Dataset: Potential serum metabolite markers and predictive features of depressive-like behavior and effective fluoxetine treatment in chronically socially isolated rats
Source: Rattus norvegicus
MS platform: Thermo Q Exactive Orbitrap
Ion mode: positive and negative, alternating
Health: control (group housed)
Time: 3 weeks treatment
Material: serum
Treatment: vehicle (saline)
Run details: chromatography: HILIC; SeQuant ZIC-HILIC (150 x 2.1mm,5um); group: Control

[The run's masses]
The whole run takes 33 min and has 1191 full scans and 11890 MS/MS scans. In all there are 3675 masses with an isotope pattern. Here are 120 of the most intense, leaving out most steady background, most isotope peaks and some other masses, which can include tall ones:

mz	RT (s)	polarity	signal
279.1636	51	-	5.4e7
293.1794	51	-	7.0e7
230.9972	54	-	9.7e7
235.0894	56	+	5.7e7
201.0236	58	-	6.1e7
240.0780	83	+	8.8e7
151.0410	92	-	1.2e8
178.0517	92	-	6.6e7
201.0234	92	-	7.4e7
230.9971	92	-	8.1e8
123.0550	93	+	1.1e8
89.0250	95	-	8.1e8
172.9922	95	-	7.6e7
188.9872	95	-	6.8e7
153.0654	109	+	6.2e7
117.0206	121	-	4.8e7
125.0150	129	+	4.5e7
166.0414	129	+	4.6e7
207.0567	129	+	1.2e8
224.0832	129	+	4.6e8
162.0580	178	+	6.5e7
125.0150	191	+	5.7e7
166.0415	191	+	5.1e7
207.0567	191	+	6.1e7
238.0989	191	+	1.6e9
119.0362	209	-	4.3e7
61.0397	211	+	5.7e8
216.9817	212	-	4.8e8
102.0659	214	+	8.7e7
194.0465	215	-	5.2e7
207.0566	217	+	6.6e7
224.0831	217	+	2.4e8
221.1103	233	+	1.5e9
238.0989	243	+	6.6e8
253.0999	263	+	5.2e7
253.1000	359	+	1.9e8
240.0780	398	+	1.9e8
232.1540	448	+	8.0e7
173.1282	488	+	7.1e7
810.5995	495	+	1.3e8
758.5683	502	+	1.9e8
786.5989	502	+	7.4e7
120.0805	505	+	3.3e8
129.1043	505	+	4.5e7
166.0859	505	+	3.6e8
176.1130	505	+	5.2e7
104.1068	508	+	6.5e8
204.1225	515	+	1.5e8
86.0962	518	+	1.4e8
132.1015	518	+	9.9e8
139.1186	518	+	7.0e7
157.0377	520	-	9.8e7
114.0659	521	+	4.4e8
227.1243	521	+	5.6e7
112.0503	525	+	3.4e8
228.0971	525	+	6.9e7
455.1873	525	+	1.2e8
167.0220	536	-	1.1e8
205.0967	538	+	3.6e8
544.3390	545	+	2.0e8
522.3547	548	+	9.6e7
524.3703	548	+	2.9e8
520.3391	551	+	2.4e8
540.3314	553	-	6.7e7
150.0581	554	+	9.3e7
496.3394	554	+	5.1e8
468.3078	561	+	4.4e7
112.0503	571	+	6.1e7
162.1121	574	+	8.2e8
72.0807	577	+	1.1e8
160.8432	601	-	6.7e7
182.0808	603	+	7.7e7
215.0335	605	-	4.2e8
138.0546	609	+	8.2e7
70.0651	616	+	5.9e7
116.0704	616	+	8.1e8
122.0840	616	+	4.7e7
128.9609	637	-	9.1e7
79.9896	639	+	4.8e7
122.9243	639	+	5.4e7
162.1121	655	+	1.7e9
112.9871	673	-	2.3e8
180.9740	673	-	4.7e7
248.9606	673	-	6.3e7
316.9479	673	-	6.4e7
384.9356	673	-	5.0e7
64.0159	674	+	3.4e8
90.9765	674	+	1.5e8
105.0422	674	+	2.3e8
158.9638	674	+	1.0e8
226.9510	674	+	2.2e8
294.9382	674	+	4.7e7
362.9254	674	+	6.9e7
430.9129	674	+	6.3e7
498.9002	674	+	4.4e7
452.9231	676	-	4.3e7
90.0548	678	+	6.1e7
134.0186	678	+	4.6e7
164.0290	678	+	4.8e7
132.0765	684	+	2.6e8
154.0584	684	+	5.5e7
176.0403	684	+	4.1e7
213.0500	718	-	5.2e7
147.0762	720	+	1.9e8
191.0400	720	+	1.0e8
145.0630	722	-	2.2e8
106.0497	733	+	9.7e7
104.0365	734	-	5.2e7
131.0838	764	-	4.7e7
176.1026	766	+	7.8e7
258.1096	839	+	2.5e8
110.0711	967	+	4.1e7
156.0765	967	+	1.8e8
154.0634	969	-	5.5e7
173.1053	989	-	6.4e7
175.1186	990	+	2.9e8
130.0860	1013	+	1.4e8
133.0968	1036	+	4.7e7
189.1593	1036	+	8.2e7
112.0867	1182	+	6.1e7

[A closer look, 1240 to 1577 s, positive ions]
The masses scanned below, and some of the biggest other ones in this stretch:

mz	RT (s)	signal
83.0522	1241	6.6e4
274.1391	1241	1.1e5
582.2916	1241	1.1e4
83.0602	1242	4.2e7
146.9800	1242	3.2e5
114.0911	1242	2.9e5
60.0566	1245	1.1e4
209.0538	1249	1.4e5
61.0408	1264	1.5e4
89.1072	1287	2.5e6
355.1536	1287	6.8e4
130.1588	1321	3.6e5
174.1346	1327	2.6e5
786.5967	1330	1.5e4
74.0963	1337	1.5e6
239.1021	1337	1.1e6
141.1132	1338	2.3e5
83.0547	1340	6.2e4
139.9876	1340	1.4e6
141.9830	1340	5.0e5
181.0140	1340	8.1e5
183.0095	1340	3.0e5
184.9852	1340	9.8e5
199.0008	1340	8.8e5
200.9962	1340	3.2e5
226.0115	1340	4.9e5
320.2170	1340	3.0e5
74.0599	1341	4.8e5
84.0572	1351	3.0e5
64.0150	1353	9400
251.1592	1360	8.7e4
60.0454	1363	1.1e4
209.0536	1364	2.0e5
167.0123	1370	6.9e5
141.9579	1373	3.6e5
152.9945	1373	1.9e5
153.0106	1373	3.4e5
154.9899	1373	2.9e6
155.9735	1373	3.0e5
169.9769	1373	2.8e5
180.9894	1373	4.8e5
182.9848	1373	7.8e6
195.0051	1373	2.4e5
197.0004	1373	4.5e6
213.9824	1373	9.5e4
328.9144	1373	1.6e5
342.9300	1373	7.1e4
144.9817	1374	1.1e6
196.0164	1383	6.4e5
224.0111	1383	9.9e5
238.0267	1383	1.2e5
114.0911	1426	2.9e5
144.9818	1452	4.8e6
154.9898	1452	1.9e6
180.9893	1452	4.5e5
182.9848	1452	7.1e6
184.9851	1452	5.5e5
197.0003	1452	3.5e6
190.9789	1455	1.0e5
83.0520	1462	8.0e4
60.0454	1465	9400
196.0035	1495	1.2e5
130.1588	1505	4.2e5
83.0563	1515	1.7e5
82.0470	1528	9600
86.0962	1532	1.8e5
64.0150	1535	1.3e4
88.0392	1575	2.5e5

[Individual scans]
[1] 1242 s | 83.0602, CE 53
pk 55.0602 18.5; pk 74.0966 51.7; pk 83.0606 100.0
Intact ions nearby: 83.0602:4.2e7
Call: Ion formula C4H7N2+; adduct and structure open. A better scan would help confirm this.

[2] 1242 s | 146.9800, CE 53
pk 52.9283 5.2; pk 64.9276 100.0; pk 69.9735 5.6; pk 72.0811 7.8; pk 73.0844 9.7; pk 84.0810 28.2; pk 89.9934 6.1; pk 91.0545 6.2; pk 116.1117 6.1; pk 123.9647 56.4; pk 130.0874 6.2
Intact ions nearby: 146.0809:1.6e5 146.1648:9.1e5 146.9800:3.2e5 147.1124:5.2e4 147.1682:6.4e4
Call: Reads as inorganic or metal-containing ion.

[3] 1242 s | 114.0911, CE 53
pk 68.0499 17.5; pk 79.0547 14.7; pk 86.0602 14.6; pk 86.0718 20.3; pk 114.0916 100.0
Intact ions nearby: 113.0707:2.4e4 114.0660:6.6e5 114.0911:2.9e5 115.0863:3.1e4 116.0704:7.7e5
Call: Ion formula C6H12NO+; adduct and structure open. The spectrum may be mixed.
Fragment ions:
- 68.0499 C4H6N+
- 79.0547 C6H7+
- 86.0602 C4H8NO+
- 114.0916 precursor
Chance of each structure for C6H11NO [M+H]+:
- 1-Ethyl-2-pyrrolidinone, CCN1CCCC1=O, p=12%
- Caprolactam, OC1=NCCCCC1, p=10%
- not listed, p=78%

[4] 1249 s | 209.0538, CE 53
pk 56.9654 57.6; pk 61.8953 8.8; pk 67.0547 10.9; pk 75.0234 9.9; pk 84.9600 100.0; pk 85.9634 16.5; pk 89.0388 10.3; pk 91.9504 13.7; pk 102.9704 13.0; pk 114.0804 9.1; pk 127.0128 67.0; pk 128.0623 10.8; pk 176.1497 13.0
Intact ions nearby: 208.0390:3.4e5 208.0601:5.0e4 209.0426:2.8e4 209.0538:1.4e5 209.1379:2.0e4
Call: Best ion formula, uncertain: C12H12ClO+. What was isolated is the M+2 isotope of that ion.

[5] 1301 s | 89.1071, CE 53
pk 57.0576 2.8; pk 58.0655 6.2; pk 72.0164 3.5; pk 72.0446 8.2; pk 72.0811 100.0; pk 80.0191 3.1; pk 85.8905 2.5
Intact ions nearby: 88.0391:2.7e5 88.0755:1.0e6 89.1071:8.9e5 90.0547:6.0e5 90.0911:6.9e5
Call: C4H13N2+; most likely C4H12N2 as [M+H]+. No structure assigned. Likely class: Organonitrogen compounds.
Fragment ions:
- 58.0655 C3H8N+
- 72.0811 C4H10N+
Chance of each structure for C4H12N2 [M+H]+:
- Putrescine, NCCCCN, p=28%
- N'-methylpropane-1,3-diamine, CNCCCN, p=4%
- 1,1-Dimethylethylenediamine, CN(C)CCN, p=3%
- not listed, p=65%

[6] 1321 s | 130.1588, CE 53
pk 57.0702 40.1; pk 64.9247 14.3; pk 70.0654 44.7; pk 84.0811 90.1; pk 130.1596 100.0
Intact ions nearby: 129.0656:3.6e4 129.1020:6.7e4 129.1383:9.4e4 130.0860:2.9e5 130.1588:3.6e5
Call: Ion formula C8H20N+; adduct and structure open. The spectrum may be mixed.

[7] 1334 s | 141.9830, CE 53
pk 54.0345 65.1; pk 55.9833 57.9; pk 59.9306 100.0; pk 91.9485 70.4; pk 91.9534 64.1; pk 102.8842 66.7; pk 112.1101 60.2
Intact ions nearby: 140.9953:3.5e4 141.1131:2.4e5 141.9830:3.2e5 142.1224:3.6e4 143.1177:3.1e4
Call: Reads as inorganic or metal-containing ion.

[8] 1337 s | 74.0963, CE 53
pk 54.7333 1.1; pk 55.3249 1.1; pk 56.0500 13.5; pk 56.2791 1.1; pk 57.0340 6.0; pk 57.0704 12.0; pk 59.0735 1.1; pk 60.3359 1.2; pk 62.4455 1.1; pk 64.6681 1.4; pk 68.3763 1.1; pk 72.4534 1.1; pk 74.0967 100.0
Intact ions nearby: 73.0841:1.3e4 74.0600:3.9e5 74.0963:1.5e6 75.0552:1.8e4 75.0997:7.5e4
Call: Ion formula C4H12N+; adduct and structure open.

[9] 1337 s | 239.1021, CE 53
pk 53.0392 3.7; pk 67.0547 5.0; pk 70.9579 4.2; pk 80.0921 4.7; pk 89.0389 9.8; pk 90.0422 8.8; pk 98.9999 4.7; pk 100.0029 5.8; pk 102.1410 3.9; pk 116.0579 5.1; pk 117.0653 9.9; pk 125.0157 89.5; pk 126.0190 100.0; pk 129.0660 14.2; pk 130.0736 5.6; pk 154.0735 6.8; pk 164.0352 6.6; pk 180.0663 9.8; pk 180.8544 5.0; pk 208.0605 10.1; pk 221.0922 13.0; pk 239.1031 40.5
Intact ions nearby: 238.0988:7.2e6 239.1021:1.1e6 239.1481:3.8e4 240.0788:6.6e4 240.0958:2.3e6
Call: Ion formula C13H17ClNO+; adduct and structure open. What was isolated is the M+1 isotope of that ion.

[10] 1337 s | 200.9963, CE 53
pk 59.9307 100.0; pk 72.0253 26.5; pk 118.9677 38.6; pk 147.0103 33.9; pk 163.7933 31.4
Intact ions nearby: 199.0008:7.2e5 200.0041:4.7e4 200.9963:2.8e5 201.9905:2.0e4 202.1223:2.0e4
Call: Reads as inorganic or metal-containing ion.

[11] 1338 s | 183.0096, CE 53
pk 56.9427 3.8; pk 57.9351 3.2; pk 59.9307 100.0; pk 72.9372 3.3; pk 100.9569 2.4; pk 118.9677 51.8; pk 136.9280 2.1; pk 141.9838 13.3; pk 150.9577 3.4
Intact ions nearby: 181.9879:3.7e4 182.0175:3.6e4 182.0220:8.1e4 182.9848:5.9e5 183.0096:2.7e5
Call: Reads as inorganic or metal-containing ion. The spectrum may be mixed.

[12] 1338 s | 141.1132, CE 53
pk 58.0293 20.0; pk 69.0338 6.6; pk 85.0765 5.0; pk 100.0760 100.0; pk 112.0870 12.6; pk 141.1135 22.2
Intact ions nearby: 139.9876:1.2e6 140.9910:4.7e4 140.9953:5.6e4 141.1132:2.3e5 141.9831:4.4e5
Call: Best ion formula, uncertain: C6H13N4+. Much of the strong signal is not assigned to this ion.

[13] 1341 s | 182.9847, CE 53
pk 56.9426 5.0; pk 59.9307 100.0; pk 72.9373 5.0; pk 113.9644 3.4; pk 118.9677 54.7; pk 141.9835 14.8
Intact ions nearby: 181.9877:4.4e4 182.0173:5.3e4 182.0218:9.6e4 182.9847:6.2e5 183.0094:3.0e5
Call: Reads as inorganic or metal-containing ion.

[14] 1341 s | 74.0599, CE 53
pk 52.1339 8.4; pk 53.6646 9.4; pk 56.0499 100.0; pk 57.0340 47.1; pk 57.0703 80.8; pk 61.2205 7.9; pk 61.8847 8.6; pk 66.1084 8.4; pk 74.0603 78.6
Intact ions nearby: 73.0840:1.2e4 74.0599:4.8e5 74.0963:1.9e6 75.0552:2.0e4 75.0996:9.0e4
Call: C3H8NO+; most likely C3H7NO as [M+H]+. No structure assigned. The spectrum may be mixed.
Fragment ions:
- 56.0499 C3H6N+
- 57.0340 C3H5O+
- 74.0603 precursor
Chance of each structure for C3H7NO [M+H]+:
- Aminoacetone, CC(=O)CN, p=51%
- not listed, p=49%

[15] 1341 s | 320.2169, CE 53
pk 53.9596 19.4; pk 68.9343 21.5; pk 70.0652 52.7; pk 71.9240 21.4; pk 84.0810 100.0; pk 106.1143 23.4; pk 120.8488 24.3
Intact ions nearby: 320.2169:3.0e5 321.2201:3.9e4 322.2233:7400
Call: Candidate ion formulas, none certain: C14H30N3O5+, score 0.19.

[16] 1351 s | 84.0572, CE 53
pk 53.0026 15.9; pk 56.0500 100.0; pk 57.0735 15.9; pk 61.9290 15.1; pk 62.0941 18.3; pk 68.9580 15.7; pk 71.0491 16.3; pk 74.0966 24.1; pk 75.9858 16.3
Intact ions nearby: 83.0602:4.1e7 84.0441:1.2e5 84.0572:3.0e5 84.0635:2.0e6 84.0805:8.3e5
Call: Not annotated. The spectrum may be mixed.

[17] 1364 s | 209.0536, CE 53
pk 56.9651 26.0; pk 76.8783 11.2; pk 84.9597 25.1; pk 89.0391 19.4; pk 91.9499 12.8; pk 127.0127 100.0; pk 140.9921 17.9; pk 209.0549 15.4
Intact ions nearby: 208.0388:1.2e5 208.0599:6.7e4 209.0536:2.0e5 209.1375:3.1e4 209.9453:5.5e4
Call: Ion formula C12H12ClO+; adduct and structure open. What was isolated is the M+2 isotope of that ion.

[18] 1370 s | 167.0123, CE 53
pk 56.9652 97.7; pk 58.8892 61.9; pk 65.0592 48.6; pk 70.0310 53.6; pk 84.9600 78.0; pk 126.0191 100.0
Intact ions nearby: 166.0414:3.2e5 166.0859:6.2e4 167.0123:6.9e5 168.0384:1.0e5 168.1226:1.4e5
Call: Reads as inorganic or metal-containing ion. A better scan would help confirm this.

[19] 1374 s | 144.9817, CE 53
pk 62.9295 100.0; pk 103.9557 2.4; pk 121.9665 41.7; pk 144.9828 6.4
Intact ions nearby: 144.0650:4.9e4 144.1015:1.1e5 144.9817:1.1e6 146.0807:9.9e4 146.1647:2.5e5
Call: Reads as inorganic or metal-containing ion.

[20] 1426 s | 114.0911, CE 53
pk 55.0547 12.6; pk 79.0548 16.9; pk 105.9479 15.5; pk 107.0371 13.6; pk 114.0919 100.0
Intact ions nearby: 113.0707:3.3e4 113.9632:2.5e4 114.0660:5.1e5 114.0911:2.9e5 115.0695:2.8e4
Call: Ion formula C6H12NO+; adduct and structure open.
Fragment ions:
- 55.0547 C4H7+
- 79.0548 C6H7+
- 114.0919 precursor

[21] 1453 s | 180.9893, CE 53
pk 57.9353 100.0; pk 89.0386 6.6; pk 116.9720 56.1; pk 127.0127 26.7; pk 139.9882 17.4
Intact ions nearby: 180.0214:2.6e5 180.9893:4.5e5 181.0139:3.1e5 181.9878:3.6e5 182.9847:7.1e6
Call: Reads as inorganic or metal-containing ion. The spectrum may be mixed.

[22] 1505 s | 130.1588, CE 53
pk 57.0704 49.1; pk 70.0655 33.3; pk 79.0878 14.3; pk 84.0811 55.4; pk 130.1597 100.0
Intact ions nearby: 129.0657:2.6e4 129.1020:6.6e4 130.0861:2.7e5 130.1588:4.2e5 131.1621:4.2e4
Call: Ion formula C8H20N+; adduct and structure open.

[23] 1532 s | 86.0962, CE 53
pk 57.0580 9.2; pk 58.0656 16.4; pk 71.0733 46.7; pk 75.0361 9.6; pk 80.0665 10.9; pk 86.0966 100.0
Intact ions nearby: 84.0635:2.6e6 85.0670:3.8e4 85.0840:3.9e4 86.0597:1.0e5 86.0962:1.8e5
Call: C5H12N+; most likely C5H11N as [M+H]+. No structure assigned.
Fragment ions:
- 58.0656 C3H8N+
- 86.0966 precursor
Chance of each structure:
- 2-ethyl-1-methylaziridine, CCC1CN1C as [M+H]+, p=12%
- n,n,n-trimethylethenaminium, C=C[N+](C)(C)C as [M]+, p=7%
- 1,1-dimethylazetidin-1-ium, C[N+]1(C)CCC1 as [M]+, p=6%
- not listed, p=75%

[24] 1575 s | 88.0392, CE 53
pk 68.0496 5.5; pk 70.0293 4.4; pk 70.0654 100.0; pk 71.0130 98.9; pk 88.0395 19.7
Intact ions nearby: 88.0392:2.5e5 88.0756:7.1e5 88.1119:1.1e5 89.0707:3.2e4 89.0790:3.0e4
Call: Ion formula C3H6NO2+; adduct and structure open. The spectrum may be mixed.

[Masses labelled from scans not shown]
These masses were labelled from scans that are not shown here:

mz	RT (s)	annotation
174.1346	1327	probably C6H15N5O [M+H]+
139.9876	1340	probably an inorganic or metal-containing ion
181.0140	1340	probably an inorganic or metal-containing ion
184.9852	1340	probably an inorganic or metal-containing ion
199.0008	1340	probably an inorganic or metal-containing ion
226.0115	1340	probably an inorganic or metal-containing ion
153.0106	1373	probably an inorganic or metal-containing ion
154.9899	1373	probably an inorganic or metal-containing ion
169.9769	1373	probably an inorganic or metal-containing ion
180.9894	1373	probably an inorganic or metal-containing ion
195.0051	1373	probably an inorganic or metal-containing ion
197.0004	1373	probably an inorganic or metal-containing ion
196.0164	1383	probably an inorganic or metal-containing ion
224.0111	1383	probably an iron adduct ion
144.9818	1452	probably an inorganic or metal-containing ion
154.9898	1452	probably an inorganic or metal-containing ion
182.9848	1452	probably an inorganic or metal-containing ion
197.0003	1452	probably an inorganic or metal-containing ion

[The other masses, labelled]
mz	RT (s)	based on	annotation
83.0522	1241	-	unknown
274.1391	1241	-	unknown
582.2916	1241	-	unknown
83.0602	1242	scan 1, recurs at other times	probably C4H7N2+ (perhaps background, or a peak's tail)
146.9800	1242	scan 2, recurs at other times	probably an inorganic or metal-containing ion (perhaps background, or a peak's tail)
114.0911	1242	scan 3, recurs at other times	C6H12NO+ (the spectrum may be mixed) (perhaps background, or a peak's tail)
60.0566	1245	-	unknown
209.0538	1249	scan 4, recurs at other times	perhaps an isotope peak of C12H12ClO+ (perhaps background, or a peak's tail)
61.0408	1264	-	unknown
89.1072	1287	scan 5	probably C4H12N2 [M+H]+
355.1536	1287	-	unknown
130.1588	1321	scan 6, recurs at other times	probably C8H20N+ (the spectrum may be mixed) (perhaps background, or a peak's tail)
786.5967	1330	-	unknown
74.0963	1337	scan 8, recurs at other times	probably C4H12N+ (perhaps background, or a peak's tail)
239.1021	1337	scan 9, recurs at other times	perhaps an isotope peak of C13H17ClNO+ (perhaps background, or a peak's tail)
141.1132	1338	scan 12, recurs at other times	tentatively C6H13N4+ (the spectrum may be mixed) (perhaps background, or a peak's tail)
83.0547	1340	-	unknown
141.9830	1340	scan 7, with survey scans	probably an isotope peak of 139.9876
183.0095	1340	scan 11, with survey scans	probably an isotope peak of 181.0140
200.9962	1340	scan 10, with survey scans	probably an isotope peak of 199.0008
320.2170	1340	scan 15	unknown
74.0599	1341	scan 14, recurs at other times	probably C3H7NO [M+H]+ (the spectrum may be mixed) (perhaps background, or a peak's tail)
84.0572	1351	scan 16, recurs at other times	unknown (perhaps background, or a peak's tail)
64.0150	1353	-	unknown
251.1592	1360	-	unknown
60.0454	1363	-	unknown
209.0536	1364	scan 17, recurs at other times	perhaps an isotope peak of C12H12ClO+ (perhaps background, or a peak's tail)
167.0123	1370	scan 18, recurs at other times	probably an inorganic or metal-containing ion (perhaps background, or a peak's tail)
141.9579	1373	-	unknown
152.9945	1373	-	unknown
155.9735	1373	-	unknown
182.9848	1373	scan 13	probably an inorganic or metal-containing ion
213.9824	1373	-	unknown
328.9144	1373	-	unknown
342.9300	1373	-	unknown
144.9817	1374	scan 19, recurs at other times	probably an inorganic or metal-containing ion (perhaps background, or a peak's tail)
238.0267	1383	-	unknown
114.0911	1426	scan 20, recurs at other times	C6H12NO+ (perhaps background, or a peak's tail)
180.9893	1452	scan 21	probably an inorganic or metal-containing ion
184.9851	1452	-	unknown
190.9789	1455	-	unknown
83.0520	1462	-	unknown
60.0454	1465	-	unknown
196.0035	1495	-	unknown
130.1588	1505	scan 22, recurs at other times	probably C8H20N+ (perhaps background, or a peak's tail)
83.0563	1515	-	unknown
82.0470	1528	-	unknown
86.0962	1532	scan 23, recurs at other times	probably C5H11N [M+H]+ (perhaps background, or a peak's tail)
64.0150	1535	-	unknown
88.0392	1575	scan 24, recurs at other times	probably C3H6NO2+ (the spectrum may be mixed) (perhaps background, or a peak's tail)